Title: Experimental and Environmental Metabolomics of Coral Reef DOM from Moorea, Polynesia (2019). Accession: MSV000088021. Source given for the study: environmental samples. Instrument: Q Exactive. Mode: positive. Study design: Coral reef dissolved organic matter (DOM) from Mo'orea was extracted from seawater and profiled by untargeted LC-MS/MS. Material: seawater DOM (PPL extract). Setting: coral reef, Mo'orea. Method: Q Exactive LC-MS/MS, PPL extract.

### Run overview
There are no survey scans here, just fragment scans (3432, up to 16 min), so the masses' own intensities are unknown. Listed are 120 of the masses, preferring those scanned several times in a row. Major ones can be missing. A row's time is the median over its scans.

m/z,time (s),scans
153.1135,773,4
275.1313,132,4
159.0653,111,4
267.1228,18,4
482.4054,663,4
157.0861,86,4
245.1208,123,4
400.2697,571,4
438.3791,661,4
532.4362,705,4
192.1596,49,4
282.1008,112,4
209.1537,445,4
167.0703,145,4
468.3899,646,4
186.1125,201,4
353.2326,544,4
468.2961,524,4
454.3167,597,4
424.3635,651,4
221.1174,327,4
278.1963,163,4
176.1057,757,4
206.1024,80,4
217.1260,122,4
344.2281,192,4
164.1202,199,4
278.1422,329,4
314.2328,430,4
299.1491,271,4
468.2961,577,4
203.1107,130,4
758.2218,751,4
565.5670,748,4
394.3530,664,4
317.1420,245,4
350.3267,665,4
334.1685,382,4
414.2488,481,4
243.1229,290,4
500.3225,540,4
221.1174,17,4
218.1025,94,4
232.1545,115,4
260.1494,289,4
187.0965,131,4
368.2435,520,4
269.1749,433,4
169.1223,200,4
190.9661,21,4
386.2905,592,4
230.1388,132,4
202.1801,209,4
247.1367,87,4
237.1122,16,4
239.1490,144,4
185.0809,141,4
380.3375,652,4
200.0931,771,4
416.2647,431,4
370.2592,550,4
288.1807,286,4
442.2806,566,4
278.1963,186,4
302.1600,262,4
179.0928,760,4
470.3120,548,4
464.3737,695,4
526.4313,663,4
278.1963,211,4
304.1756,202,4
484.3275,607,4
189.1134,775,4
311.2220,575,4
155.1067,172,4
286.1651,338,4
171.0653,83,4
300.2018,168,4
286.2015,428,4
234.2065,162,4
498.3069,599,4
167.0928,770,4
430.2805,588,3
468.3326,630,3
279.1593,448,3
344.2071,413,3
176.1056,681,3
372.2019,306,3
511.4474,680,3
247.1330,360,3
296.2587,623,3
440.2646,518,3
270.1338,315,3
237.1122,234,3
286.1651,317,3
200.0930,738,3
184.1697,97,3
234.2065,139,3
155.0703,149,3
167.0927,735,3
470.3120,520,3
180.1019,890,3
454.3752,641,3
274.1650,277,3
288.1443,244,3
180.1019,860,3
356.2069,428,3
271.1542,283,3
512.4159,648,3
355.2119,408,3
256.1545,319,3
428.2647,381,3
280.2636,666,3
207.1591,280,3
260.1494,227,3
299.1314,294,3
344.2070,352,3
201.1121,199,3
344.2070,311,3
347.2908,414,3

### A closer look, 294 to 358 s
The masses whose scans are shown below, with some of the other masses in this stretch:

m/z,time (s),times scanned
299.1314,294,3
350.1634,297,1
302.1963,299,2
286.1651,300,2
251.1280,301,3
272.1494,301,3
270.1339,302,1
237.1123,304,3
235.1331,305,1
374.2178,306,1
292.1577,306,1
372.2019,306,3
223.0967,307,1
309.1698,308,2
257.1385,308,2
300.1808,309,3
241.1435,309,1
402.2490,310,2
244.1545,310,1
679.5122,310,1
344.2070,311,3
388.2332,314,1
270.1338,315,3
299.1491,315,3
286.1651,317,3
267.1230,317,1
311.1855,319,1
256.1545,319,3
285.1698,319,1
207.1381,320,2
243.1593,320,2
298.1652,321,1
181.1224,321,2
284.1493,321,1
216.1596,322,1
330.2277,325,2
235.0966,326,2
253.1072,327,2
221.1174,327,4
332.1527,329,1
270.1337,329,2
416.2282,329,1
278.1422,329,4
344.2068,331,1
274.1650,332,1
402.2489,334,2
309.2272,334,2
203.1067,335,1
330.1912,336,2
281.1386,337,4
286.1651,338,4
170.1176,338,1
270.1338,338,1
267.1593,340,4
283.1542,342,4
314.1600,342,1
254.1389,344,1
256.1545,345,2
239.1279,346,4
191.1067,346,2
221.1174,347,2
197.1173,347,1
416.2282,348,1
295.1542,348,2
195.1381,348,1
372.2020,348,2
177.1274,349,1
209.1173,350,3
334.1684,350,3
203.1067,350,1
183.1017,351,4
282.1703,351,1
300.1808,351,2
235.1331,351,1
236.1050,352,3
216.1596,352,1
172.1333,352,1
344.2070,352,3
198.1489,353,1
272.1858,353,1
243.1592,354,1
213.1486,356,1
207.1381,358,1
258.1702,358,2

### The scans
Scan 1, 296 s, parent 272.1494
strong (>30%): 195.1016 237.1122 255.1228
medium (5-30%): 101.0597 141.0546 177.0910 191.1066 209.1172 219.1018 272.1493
C13H22NO5+; most likely C13H18O5 as [M+NH4]+. No structure assigned. (p = 0.99).
Peak formulas, by exact mass:
  m/z 101.0597 C5H9O2+
  m/z 141.0546 C7H9O3+
  m/z 177.0910 C11H13O2+
  m/z 191.1066 C12H15O2+
  m/z 195.1016 C11H15O3+ (loss of C2H7NO2)
  m/z 209.1172 C12H17O3+ (loss of CH5NO2)
  m/z 219.1018 C13H15O3+ (loss of 2 H2O + NH3)
  m/z 237.1122 C13H17O4+ (loss of H2O + NH3)
  m/z 255.1228 C13H19O5+ (loss of NH3)
  m/z 272.1493 C13H22NO5+ precursor

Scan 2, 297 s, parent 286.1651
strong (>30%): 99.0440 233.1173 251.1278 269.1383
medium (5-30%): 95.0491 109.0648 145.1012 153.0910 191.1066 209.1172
C14H24NO5+; most likely C14H20O5 as [M+NH4]+. No structure assigned. (p = 0.96).
Peak formulas, by exact mass:
  m/z 95.0491 C6H7O+
  m/z 99.0440 C5H7O2+
  m/z 109.0648 C7H9O+
  m/z 191.1066 C12H15O2+
  m/z 209.1172 C12H17O3+ (loss of C2H7NO2)
  m/z 233.1173 C14H17O3+ (loss of 2 H2O + NH3)
  m/z 251.1278 C14H19O4+ (loss of H2O + NH3)
  m/z 269.1383 C14H21O5+ (loss of NH3)

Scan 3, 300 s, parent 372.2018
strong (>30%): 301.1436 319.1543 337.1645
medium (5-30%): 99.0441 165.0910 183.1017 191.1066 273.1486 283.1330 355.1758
C18H30NO7+; most likely C18H26O7 as [M+NH4]+. No structure assigned. (p = 0.99).
Peak formulas, by exact mass:
  m/z 99.0441 C5H7O2+
  m/z 183.1017 C10H15O3+
  m/z 191.1066 C12H15O2+
  m/z 273.1486 C17H21O3+
  m/z 283.1330 C18H19O3+
  m/z 301.1436 C18H21O4+
  m/z 319.1543 C18H23O5+ (loss of 2 H2O + NH3)
  m/z 337.1645 C18H25O6+ (loss of H2O + NH3)
  m/z 355.1758 C18H27O7+ (loss of NH3)

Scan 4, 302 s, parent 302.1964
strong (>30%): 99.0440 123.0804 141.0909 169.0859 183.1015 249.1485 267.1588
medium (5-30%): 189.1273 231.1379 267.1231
C15H28NO5+; most likely C15H24O5 as [M+NH4]+. No structure assigned. (p = 0.99).
Peak formulas, by exact mass:
  m/z 99.0440 C5H7O2+
  m/z 141.0909 C8H13O2+
  m/z 169.0859 C9H13O3+
  m/z 183.1015 C10H15O3+
  m/z 189.1273 C13H17O+
  m/z 231.1379 C15H19O2+
  m/z 249.1485 C15H21O3+ (loss of 2 H2O + NH3)
  m/z 267.1588 C15H23O4+ (loss of H2O + NH3)

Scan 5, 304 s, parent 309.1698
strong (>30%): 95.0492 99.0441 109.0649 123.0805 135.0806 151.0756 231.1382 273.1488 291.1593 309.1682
Composition C17H25O5+; not identified further. (p = 1.00).
Peak formulas, by exact mass:
  m/z 95.0492 C6H7O+
  m/z 99.0441 C5H7O2+
  m/z 109.0649 C7H9O+
  m/z 151.0756 C9H11O2+
  m/z 231.1382 C15H19O2+ (loss of C2H6O3)
  m/z 273.1488 C17H21O3+ (loss of 2 H2O)
  m/z 291.1593 C17H23O4+ (loss of H2O)
  m/z 309.1682 C17H25O5+ precursor

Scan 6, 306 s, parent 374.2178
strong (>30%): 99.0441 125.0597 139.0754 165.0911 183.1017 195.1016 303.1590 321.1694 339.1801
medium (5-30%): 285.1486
C18H32NO7+; most likely C18H28O7 as [M+NH4]+. No structure assigned. (p = 1.00).
Peak formulas, by exact mass:
  m/z 99.0441 C5H7O2+
  m/z 183.1017 C10H15O3+
  m/z 195.1016 C11H15O3+
  m/z 285.1486 C18H21O3+
  m/z 303.1590 C18H23O4+
  m/z 321.1694 C18H25O5+ (loss of 2 H2O + NH3)
  m/z 339.1801 C18H27O6+ (loss of H2O + NH3)

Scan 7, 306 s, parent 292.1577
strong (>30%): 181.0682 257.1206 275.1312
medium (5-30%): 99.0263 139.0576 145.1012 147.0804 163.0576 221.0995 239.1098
Composition C13H26NO4S+; not identified further. (p = 0.99).
Peak formulas, by exact mass:
  m/z 99.0263 C5H7S+
  m/z 139.0576 C8H11S+
  m/z 147.0804 C10H11O+
  m/z 163.0576 C10H11S+
  m/z 181.0682 C10H13OS+
  m/z 221.0995 C13H17OS+
  m/z 239.1098 C13H19O2S+ (loss of 2 H2O + NH3)
  m/z 257.1206 C13H21O3S+ (loss of H2O + NH3)
  m/z 275.1312 C13H23O4S+ (loss of NH3)

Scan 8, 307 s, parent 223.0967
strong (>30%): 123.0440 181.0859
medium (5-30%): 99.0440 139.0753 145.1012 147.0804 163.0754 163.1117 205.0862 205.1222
Composition C12H15O4+; not identified further. (p = 1.00).
Peak formulas, by exact mass:
  m/z 99.0440 C5H7O2+
  m/z 123.0440 C7H7O2+
  m/z 147.0804 C10H11O+ (loss of C2H4O3)
  m/z 163.0754 C10H11O2+ (loss of C2H4O2)
  m/z 181.0859 C10H13O3+ (loss of C2H2O)
  m/z 205.0862 C12H13O3+ (loss of H2O)

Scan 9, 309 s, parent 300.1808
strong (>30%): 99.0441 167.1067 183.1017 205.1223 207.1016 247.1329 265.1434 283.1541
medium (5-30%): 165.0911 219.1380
C15H26NO5+; most likely C15H22O5 as [M+NH4]+. No structure assigned. (p = 0.99).
Peak formulas, by exact mass:
  m/z 99.0441 C5H7O2+
  m/z 183.1017 C10H15O3+
  m/z 205.1223 C13H17O2+
  m/z 207.1016 C12H15O3+
  m/z 219.1380 C14H19O2+
  m/z 247.1329 C15H19O3+ (loss of 2 H2O + NH3)
  m/z 265.1434 C15H21O4+ (loss of H2O + NH3)
  m/z 283.1541 C15H23O5+ (loss of NH3)

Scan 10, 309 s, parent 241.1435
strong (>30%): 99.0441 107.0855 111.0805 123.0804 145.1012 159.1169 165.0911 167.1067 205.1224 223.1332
C13H21O4+; most likely C13H20O4 as [M+H]+. No structure assigned. (p = 0.71).
Peak formulas, by exact mass:
  m/z 99.0441 C5H7O2+
  m/z 107.0855 C8H11+
  m/z 111.0805 C7H11O+
  m/z 159.1169 C12H15+
  m/z 205.1224 C13H17O2+ (loss of 2 H2O)
  m/z 223.1332 C13H19O3+ (loss of H2O)

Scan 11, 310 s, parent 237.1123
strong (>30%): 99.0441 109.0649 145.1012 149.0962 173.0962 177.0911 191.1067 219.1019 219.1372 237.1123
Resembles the [M+H-H2O]+ spectrum of artemisinin (CC1CCC2C(C)C(=O)OC3OC4(C)CCC1C32OO4, m/z 265.1434); the precursor differs by -C2H4. (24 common, 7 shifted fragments) Ion formula C13H17O4+. The scaffold is a hypothesis.
Peak formulas, by exact mass:
  m/z 109.0649 C7H9O+
  m/z 173.0962 C12H13O+ (loss of CH2O2 + H2O)
  m/z 177.0911 C11H13O2+ (loss of C2H4O2)
  m/z 191.1067 C12H15O2+ (loss of CH2O2)
  m/z 219.1019 C13H15O3+ (loss of H2O)
  m/z 237.1123 C13H17O4+ precursor

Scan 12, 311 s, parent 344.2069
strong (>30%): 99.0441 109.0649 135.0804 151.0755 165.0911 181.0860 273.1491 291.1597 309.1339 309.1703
C17H30NO6+; most likely C17H26O6 as [M+NH4]+. No structure assigned. (p = 0.99).
Peak formulas, by exact mass:
  m/z 99.0441 C5H7O2+
  m/z 109.0649 C7H9O+
  m/z 151.0755 C9H11O2+
  m/z 181.0860 C10H13O3+
  m/z 273.1491 C17H21O3+
  m/z 291.1597 C17H23O4+ (loss of 2 H2O + NH3)
  m/z 309.1703 C17H25O5+ (loss of H2O + NH3)

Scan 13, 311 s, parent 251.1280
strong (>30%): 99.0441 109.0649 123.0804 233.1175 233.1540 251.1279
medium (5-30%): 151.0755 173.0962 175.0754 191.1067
This mass peaks at the same time as that of scan 2, and together they fit one molecule, C14H20O5, as [M+NH4]+ there and [M+H-H2O]+ here. The ion is then C14H19O4+.
Peak formulas, by exact mass:
  m/z 99.0441 C5H7O2+
  m/z 109.0649 C7H9O+
  m/z 151.0755 C9H11O2+
  m/z 173.0962 C12H13O+ (loss of C2H6O3)
  m/z 175.0754 C11H11O2+ (loss of C3H8O2)
  m/z 191.1067 C12H15O2+ (loss of C2H4O2)
  m/z 233.1175 C14H17O3+ (loss of H2O)
  m/z 251.1279 C14H19O4+ precursor

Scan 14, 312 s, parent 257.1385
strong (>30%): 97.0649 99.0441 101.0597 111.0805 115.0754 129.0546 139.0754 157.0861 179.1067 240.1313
C13H21O5+; most likely C13H20O5 as [M+H]+. No structure assigned. (p = 0.84).
Peak formulas, by exact mass:
  m/z 97.0649 C6H9O+
  m/z 99.0441 C5H7O2+
  m/z 101.0597 C5H9O2+
  m/z 111.0805 C7H11O+
  m/z 115.0754 C6H11O2+
  m/z 129.0546 C6H9O3+
  m/z 157.0861 C8H13O3+
  m/z 179.1067 C11H15O2+ (loss of C2H6O3)

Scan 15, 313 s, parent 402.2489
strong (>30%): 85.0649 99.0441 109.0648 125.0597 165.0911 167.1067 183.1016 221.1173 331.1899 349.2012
C20H36NO7+; most likely C20H32O7 as [M+NH4]+. No structure assigned. (p = 0.82).
Peak formulas, by exact mass:
  m/z 85.0649 C5H9O+
  m/z 99.0441 C5H7O2+
  m/z 109.0648 C7H9O+
  m/z 183.1016 C10H15O3+
  m/z 221.1173 C13H17O3+
  m/z 331.1899 C20H27O4+
  m/z 349.2012 C20H29O5+ (loss of 2 H2O + NH3)

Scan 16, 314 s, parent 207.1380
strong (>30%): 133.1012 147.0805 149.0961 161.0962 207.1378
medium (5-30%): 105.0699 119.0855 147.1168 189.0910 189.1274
Composition C13H19O2+; not identified further. (p = 1.00).
Peak formulas, by exact mass:
  m/z 105.0699 C8H9+
  m/z 119.0855 C9H11+ (loss of C4H8O2)
  m/z 147.0805 C10H11O+ (loss of C3H8O)
  m/z 147.1168 C11H15+ (loss of C2H4O2)
  m/z 161.0962 C11H13O+ (loss of C2H6O)
  m/z 189.1274 C13H17O+ (loss of H2O)
  m/z 207.1378 C13H19O2+ precursor

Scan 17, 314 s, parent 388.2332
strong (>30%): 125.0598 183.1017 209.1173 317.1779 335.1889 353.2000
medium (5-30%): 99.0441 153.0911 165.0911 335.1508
C19H34NO7+; most likely C19H30O7 as [M+NH4]+. No structure assigned. (p = 0.99).
Peak formulas, by exact mass:
  m/z 99.0441 C5H7O2+
  m/z 183.1017 C10H15O3+
  m/z 209.1173 C12H17O3+

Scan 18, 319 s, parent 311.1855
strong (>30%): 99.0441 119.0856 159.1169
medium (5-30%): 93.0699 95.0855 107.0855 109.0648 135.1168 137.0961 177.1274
Composition C17H27O5+; not identified further. (p = 0.99).
Peak formulas, by exact mass:
  m/z 93.0699 C7H9+
  m/z 95.0855 C7H11+
  m/z 99.0441 C5H7O2+
  m/z 107.0855 C8H11+
  m/z 109.0648 C7H9O+
  m/z 119.0856 C9H11+
  m/z 135.1168 C10H15+
  m/z 159.1169 C12H15+
  m/z 177.1274 C12H17O+

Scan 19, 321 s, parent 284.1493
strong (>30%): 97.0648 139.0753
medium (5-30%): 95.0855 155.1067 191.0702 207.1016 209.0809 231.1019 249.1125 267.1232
C14H22NO5+; most likely C14H18O5 as [M+NH4]+. No structure assigned. (p = 0.99).
Peak formulas, by exact mass:
  m/z 95.0855 C7H11+
  m/z 97.0648 C6H9O+
  m/z 155.1067 C9H15O2+
  m/z 191.0702 C11H11O3+
  m/z 207.1016 C12H15O3+ (loss of C2H7NO2)
  m/z 209.0809 C11H13O4+ (loss of C3H9NO)
  m/z 231.1019 C14H15O3+ (loss of 2 H2O + NH3)
  m/z 249.1125 C14H17O4+ (loss of H2O + NH3)
  m/z 267.1232 C14H19O5+ (loss of NH3)

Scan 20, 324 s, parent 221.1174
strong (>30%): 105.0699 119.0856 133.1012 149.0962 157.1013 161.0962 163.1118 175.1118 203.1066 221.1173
Level 3: related to the [M+H-H2O]+ ion of artemisinin, CC1CCC2C(C)C(=O)OC3OC4(C)CCC1C32OO4, with -C2H4O (-44.0262 Da). 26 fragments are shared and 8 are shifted. That gives C13H17O3+. The scaffold is a hypothesis.
Peak formulas, by exact mass:
  m/z 105.0699 C8H9+
  m/z 119.0856 C9H11+
  m/z 157.1013 C12H13+ (loss of CH2O2 + H2O)
  m/z 161.0962 C11H13O+ (loss of C2H4O2)
  m/z 163.1118 C11H15O+ (loss of C2H2O2)
  m/z 175.1118 C12H15O+ (loss of CH2O2)
  m/z 203.1066 C13H15O2+ (loss of H2O)
  m/z 221.1173 C13H17O3+ precursor

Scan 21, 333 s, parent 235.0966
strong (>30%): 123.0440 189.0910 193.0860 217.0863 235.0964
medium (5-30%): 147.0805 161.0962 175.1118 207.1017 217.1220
Composition C13H15O4+; not identified further. (p = 1.00).
Peak formulas, by exact mass:
  m/z 123.0440 C7H7O2+
  m/z 147.0805 C10H11O+ (loss of C3H4O3)
  m/z 161.0962 C11H13O+ (loss of C2H2O3)
  m/z 189.0910 C12H13O2+ (loss of CH2O2)
  m/z 193.0860 C11H13O3+ (loss of C2H2O)
  m/z 207.1017 C12H15O3+ (loss of CO)
  m/z 217.0863 C13H13O3+ (loss of H2O)
  m/z 235.0964 C13H15O4+ precursor

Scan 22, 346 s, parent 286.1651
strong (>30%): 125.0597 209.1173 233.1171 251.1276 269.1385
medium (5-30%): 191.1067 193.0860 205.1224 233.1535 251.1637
C14H24NO5+; most likely C14H20O5 as [M+NH4]+. No structure assigned. (p = 0.95).
Possible structures for C14H20O5 [M+NH4]+ (probability):
  CC1(C2CCC(C3(C)CCC(=O)O3)O2)CCC(=O)O1: 0.47
  something else: 0.53
Peak formulas, by exact mass:
  m/z 191.1067 C12H15O2+
  m/z 193.0860 C11H13O3+
  m/z 205.1224 C13H17O2+
  m/z 209.1173 C12H17O3+ (loss of C2H7NO2)
  m/z 233.1171 C14H17O3+ (loss of 2 H2O + NH3)
  m/z 251.1276 C14H19O4+ (loss of H2O + NH3)
  m/z 269.1385 C14H21O5+ (loss of NH3)

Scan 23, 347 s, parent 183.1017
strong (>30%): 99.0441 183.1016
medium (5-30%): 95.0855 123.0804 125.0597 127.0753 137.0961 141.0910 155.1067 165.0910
Composition C10H15O3+; not identified further. Possibly formed in the source. (p = 1.00).
Peak formulas, by exact mass:
  m/z 95.0855 C7H11+ (loss of C3H4O3)
  m/z 99.0441 C5H7O2+ (loss of C5H8O)
  m/z 141.0910 C8H13O2+ (loss of C2H2O)
  m/z 155.1067 C9H15O2+ (loss of CO)
  m/z 183.1016 C10H15O3+ precursor

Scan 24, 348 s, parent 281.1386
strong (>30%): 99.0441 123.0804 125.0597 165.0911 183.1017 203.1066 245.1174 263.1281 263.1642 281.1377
Composition C15H21O5+; not identified further. (p = 1.00).
Peak formulas, by exact mass:
  m/z 99.0441 C5H7O2+
  m/z 183.1017 C10H15O3+ (loss of C5H6O2)
  m/z 203.1066 C13H15O2+ (loss of C2H6O3)
  m/z 245.1174 C15H17O3+ (loss of 2 H2O)
  m/z 263.1281 C15H19O4+ (loss of H2O)
  m/z 281.1377 C15H21O5+ precursor

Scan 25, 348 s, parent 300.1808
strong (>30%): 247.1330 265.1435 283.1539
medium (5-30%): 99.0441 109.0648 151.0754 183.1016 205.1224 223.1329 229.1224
C15H26NO5+; most likely C15H22O5 as [M+NH4]+. No structure assigned. (p = 0.97).
Peak formulas, by exact mass:
  m/z 99.0441 C5H7O2+
  m/z 109.0648 C7H9O+
  m/z 151.0754 C9H11O2+
  m/z 183.1016 C10H15O3+
  m/z 205.1224 C13H17O2+
  m/z 223.1329 C13H19O3+ (loss of C2H7NO2)
  m/z 229.1224 C15H17O2+
  m/z 247.1330 C15H19O3+ (loss of 2 H2O + NH3)
  m/z 265.1435 C15H21O4+ (loss of H2O + NH3)
  m/z 283.1539 C15H23O5+ (loss of NH3)

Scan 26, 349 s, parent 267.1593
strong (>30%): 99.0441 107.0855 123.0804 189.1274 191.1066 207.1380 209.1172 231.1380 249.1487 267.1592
Composition C15H23O4+; not identified further. (p = 1.00).
Peak formulas, by exact mass:
  m/z 99.0441 C5H7O2+
  m/z 107.0855 C8H11+
  m/z 189.1274 C13H17O+ (loss of C2H6O3)
  m/z 191.1066 C12H15O2+ (loss of C3H8O2)
  m/z 207.1380 C13H19O2+ (loss of C2H4O2)
  m/z 209.1172 C12H17O3+ (loss of C3H6O)
  m/z 231.1380 C15H19O2+ (loss of 2 H2O)
  m/z 249.1487 C15H21O3+ (loss of H2O)
  m/z 267.1592 C15H23O4+ precursor

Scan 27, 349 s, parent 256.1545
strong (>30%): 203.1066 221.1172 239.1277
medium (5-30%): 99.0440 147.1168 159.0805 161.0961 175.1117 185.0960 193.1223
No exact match. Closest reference: Ambrosic acid, C=C(C(=O)O)C1CC2(C)C(=O)CCC23OC1CC3C ([M+NH4]+ 282.1700), shifted by -26.0157 (-C2H2). (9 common, 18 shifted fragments) Likely C13H18O4, observed as [M+NH4]+. Suggests C2H2 fewer. The scaffold is a hypothesis.
Peak formulas, by exact mass:
  m/z 99.0440 C5H7O2+
  m/z 147.1168 C11H15+
  m/z 159.0805 C11H11O+
  m/z 161.0961 C11H13O+
  m/z 175.1117 C12H15O+
  m/z 185.0960 C13H13O+
  m/z 193.1223 C12H17O2+ (loss of CH5NO2)
  m/z 203.1066 C13H15O2+ (loss of 2 H2O + NH3)
  m/z 221.1172 C13H17O3+ (loss of H2O + NH3)
  m/z 239.1277 C13H19O4+ (loss of NH3)

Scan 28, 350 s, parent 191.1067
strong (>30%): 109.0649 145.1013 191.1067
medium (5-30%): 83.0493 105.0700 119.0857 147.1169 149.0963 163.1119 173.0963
Composition C12H15O2+; not identified further. (p = 1.00).
Peak formulas, by exact mass:
  m/z 83.0493 C5H7O+
  m/z 105.0700 C8H9+ (loss of C4H6O2)
  m/z 109.0649 C7H9O+ (loss of C5H6O)
  m/z 119.0857 C9H11+ (loss of C3H4O2)
  m/z 147.1169 C11H15+ (loss of CO2)
  m/z 163.1119 C11H15O+ (loss of CO)
  m/z 173.0963 C12H13O+ (loss of H2O)
  m/z 191.1067 C12H15O2+ precursor

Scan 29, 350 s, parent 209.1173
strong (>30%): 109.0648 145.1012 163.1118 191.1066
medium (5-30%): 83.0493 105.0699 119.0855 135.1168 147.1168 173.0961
Composition C12H17O3+; not identified further. (p = 1.00).
Peak formulas, by exact mass:
  m/z 83.0493 C5H7O+
  m/z 105.0699 C8H9+
  m/z 109.0648 C7H9O+
  m/z 119.0855 C9H11+ (loss of C3H6O3)
  m/z 135.1168 C10H15+ (loss of C2H2O3)
  m/z 147.1168 C11H15+ (loss of CH2O3)
  m/z 163.1118 C11H15O+ (loss of CH2O2)
  m/z 173.0961 C12H13O+ (loss of 2 H2O)
  m/z 191.1066 C12H15O2+ (loss of H2O)

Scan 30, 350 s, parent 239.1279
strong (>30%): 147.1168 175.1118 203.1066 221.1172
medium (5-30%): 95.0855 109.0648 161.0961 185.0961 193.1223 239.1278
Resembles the [M+H]+ spectrum of 14-Hydroxy-Parthenolide (C=C1C(=O)OC2C1CCC(CO)=CCCC1(C)OC21, m/z 265.1434); the precursor differs by -C2H2. (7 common, 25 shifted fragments) Formula C13H18O4, [M+H]+. Most simply C2H2 fewer, position undetermined. The link is tentative.
Peak formulas, by exact mass:
  m/z 109.0648 C7H9O+
  m/z 147.1168 C11H15+ (loss of C2H4O4)
  m/z 161.0961 C11H13O+ (loss of C2H6O3)
  m/z 175.1118 C12H15O+ (loss of CH2O2 + H2O)
  m/z 185.0961 C13H13O+ (loss of 3 H2O)
  m/z 193.1223 C12H17O2+ (loss of CH2O2)
  m/z 203.1066 C13H15O2+ (loss of 2 H2O)
  m/z 221.1172 C13H17O3+ (loss of H2O)
  m/z 239.1278 C13H19O4+ precursor

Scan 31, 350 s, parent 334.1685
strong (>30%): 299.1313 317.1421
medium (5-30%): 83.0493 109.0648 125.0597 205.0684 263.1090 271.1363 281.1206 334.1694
C15H28NO5S+; most likely C15H24O5S as [M+NH4]+. No structure assigned. (p = 0.97).
Peak formulas, by exact mass:
  m/z 83.0493 C5H7O+
  m/z 109.0648 C7H9O+
  m/z 205.0684 C12H13OS+
  m/z 271.1363 C14H23O3S+ (loss of CH5NO2)
  m/z 281.1206 C15H21O3S+ (loss of 2 H2O + NH3)
  m/z 299.1313 C15H23O4S+ (loss of H2O + NH3)
  m/z 317.1421 C15H25O5S+ (loss of NH3)
  m/z 334.1694 C15H28NO5S+ precursor

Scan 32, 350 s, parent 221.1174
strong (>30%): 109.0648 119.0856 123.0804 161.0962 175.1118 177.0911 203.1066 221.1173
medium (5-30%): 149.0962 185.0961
Appears at about the same time as scan 27, and together they fit one molecule, C13H18O4, as [M+NH4]+ there and [M+H-H2O]+ here. The ion is then C13H17O3+.
Peak formulas, by exact mass:
  m/z 109.0648 C7H9O+
  m/z 119.0856 C9H11+
  m/z 161.0962 C11H13O+ (loss of C2H4O2)
  m/z 175.1118 C12H15O+ (loss of CH2O2)
  m/z 177.0911 C11H13O2+ (loss of C2H4O)
  m/z 185.0961 C13H13O+ (loss of 2 H2O)
  m/z 203.1066 C13H15O2+ (loss of H2O)
  m/z 221.1173 C13H17O3+ precursor

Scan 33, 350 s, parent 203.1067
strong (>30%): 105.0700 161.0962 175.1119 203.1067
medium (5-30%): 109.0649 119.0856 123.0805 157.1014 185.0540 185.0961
Appears at about the same time as scan 27, and the two masses fit one molecule, C13H18O4, as [M+NH4]+ there and [M+H-2H2O]+ here. That would make the ion C13H15O2+.
Peak formulas, by exact mass:
  m/z 105.0700 C8H9+ (loss of C5H6O2)
  m/z 109.0649 C7H9O+ (loss of C6H6O)
  m/z 119.0856 C9H11+ (loss of C4H4O2)
  m/z 157.1014 C12H13+ (loss of CH2O2)
  m/z 161.0962 C11H13O+ (loss of C2H2O)
  m/z 175.1119 C12H15O+ (loss of CO)
  m/z 185.0961 C13H13O+ (loss of H2O)
  m/z 203.1067 C13H15O2+ precursor

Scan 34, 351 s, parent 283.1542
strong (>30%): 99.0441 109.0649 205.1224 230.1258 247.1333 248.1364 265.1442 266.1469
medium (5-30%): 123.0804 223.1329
Composition C15H23O5+; not identified further. Another ion of the same compound would help confirm this. (p = 0.98).
Peak formulas, by exact mass:
  m/z 99.0441 C5H7O2+
  m/z 109.0649 C7H9O+
  m/z 205.1224 C13H17O2+ (loss of C2H6O3)
  m/z 223.1329 C13H19O3+ (loss of C2H4O2)
  m/z 247.1333 C15H19O3+ (loss of 2 H2O)
  m/z 265.1442 C15H21O4+ (loss of H2O)

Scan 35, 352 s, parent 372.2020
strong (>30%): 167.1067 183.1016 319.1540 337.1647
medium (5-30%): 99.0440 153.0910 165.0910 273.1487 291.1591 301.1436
C18H30NO7+; most likely C18H26O7 as [M+NH4]+. No structure assigned. (p = 0.98).
Peak formulas, by exact mass:
  m/z 99.0440 C5H7O2+
  m/z 183.1016 C10H15O3+
  m/z 273.1487 C17H21O3+
  m/z 291.1591 C17H23O4+
  m/z 301.1436 C18H21O4+
  m/z 319.1540 C18H23O5+ (loss of 2 H2O + NH3)
  m/z 337.1647 C18H25O6+ (loss of H2O + NH3)

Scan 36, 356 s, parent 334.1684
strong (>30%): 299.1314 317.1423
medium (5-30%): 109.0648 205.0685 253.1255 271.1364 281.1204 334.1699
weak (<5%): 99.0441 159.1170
C15H28NO5S+; most likely C15H24O5S as [M+NH4]+. No structure assigned. (p = 0.97).
Peak formulas, by exact mass:
  m/z 99.0441 C5H7O2+
  m/z 109.0648 C7H9O+
  m/z 159.1170 C12H15+
  m/z 205.0685 C12H13OS+
  m/z 253.1255 C14H21O2S+
  m/z 271.1364 C14H23O3S+ (loss of CH5NO2)
  m/z 281.1204 C15H21O3S+ (loss of 2 H2O + NH3)
  m/z 299.1314 C15H23O4S+ (loss of H2O + NH3)
  m/z 317.1423 C15H25O5S+ (loss of NH3)
  m/z 334.1699 C15H28NO5S+ precursor

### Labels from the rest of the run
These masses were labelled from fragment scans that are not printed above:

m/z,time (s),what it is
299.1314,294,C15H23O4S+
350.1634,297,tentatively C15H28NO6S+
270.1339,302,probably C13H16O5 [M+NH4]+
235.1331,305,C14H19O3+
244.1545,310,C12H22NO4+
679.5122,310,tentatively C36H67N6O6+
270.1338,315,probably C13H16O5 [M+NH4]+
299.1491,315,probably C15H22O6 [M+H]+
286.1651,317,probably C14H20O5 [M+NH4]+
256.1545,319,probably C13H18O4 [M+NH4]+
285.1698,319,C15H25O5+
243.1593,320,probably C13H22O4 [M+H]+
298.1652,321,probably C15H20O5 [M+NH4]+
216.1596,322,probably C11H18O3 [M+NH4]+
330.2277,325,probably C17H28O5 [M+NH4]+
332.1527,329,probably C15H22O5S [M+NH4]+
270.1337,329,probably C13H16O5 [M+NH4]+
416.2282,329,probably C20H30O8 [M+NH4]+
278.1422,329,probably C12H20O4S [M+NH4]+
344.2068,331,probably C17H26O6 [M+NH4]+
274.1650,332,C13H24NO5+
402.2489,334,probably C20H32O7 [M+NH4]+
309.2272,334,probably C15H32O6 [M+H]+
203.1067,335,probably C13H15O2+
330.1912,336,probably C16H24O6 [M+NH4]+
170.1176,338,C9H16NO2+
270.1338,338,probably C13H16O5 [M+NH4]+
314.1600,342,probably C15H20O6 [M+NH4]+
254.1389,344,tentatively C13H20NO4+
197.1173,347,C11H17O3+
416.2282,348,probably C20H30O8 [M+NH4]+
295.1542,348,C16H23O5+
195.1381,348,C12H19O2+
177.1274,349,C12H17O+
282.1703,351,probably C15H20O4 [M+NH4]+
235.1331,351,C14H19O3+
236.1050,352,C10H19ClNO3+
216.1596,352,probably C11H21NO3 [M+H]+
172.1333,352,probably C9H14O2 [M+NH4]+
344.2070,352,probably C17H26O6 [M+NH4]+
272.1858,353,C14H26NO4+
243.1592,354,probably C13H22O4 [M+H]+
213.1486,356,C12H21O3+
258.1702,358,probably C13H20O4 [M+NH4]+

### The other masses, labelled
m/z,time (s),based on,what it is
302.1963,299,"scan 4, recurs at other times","probably C15H24O5 [M+NH4]+ (perhaps background, or a peak's tail)"
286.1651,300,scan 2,probably C14H20O5 [M+NH4]+
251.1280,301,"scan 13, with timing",probably [M+H-H2O]+ of the molecule that gives 286.1651 (C14H20O5)
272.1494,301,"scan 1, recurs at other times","probably C13H18O5 [M+NH4]+ (perhaps background, or a peak's tail)"
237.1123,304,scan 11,C13H17O4+
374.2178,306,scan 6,probably C18H28O7 [M+NH4]+
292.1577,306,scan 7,C13H26NO4S+
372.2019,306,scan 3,probably C18H26O7 [M+NH4]+
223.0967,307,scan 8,C12H15O4+
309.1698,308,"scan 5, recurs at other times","C17H25O5+ (perhaps background, or a peak's tail)"
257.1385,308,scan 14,probably C13H20O5 [M+H]+
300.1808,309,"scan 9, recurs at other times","probably C15H22O5 [M+NH4]+ (perhaps background, or a peak's tail)"
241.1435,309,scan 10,probably C13H20O4 [M+H]+
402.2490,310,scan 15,probably C20H32O7 [M+NH4]+
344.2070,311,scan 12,probably C17H26O6 [M+NH4]+
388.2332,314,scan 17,probably C19H30O7 [M+NH4]+
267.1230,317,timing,probably [M+H]+ of the molecule that gives 284.1493 (C14H18O5)
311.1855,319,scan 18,C17H27O5+
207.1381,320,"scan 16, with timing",probably [M+H-2H2O]+ of the molecule that gives 243.1593 (C13H22O4)
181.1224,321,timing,probably [M+H-H2O]+ of the molecule that gives 216.1596 (C11H18O3)
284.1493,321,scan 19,probably C14H18O5 [M+NH4]+
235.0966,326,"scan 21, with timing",probably [M+H-H2O]+ of the molecule that gives 270.1337 (C13H16O5)
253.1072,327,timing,probably [M+H]+ of the molecule that gives 270.1337 (C13H16O5)
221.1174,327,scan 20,C13H17O3+
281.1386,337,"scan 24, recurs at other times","C15H21O5+ (perhaps background, or a peak's tail)"
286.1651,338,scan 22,probably C14H20O5 [M+NH4]+
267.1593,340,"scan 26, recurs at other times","C15H23O4+ (perhaps background, or a peak's tail)"
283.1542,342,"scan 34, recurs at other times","probably C15H23O5+ (perhaps background, or a peak's tail)"
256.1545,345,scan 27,probably C13H18O4 [M+NH4]+
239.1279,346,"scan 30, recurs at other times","probably C13H18O4 [M+H]+ (perhaps background, or a peak's tail)"
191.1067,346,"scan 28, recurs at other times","C12H15O2+ (perhaps background, or a peak's tail)"
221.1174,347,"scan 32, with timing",probably [M+H-H2O]+ of the molecule that gives 256.1545 (C13H18O4)
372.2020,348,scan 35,probably C18H26O7 [M+NH4]+
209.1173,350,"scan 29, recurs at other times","C12H17O3+ (perhaps background, or a peak's tail)"
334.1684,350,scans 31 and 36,probably C15H24O5S [M+NH4]+
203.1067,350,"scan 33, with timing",probably [M+H-2H2O]+ of the molecule that gives 256.1545 (C13H18O4)
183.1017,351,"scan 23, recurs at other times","C10H15O3+ (perhaps background, or a peak's tail)"
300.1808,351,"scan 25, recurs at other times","probably C15H22O5 [M+NH4]+ (perhaps background, or a peak's tail)"
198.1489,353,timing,probably [M+H-H2O]+ of the molecule that gives 216.1596 (C11H21NO3)
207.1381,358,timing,probably [M+H-2H2O]+ of the molecule that gives 243.1592 (C13H22O4)

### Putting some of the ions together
- At 300 s, 2 masses probably come from one molecule, C14H20O5: 286.1651 [M+NH4]+ and 251.1280 [M+H-H2O]+.
- At 320 s, 2 masses probably come from one molecule, C13H22O4: 243.1593 [M+H]+ and 207.1381 [M+H-2H2O]+.
- At 321 s, 2 masses probably come from one molecule, C14H18O5: 284.1493 [M+NH4]+ and 267.1230 [M+H]+.
- At 322 s, 2 masses probably come from one molecule, C11H18O3: 216.1596 [M+NH4]+ and 181.1224 [M+H-H2O]+.
- At 329 s, 3 masses probably come from one molecule, C13H16O5: 270.1337 [M+NH4]+, 253.1072 [M+H]+ and 235.0966 [M+H-H2O]+.
- At 345 s, 3 masses probably come from one molecule, C13H18O4: 256.1545 [M+NH4]+, 221.1174 [M+H-H2O]+ and 203.1067 [M+H-2H2O]+.
- At 352 s, 2 masses probably come from one molecule, C11H21NO3: 216.1596 [M+H]+ and 198.1489 [M+H-H2O]+.
- At 354 s, 2 masses probably come from one molecule, C13H22O4: 243.1592 [M+H]+ and 207.1381 [M+H-2H2O]+.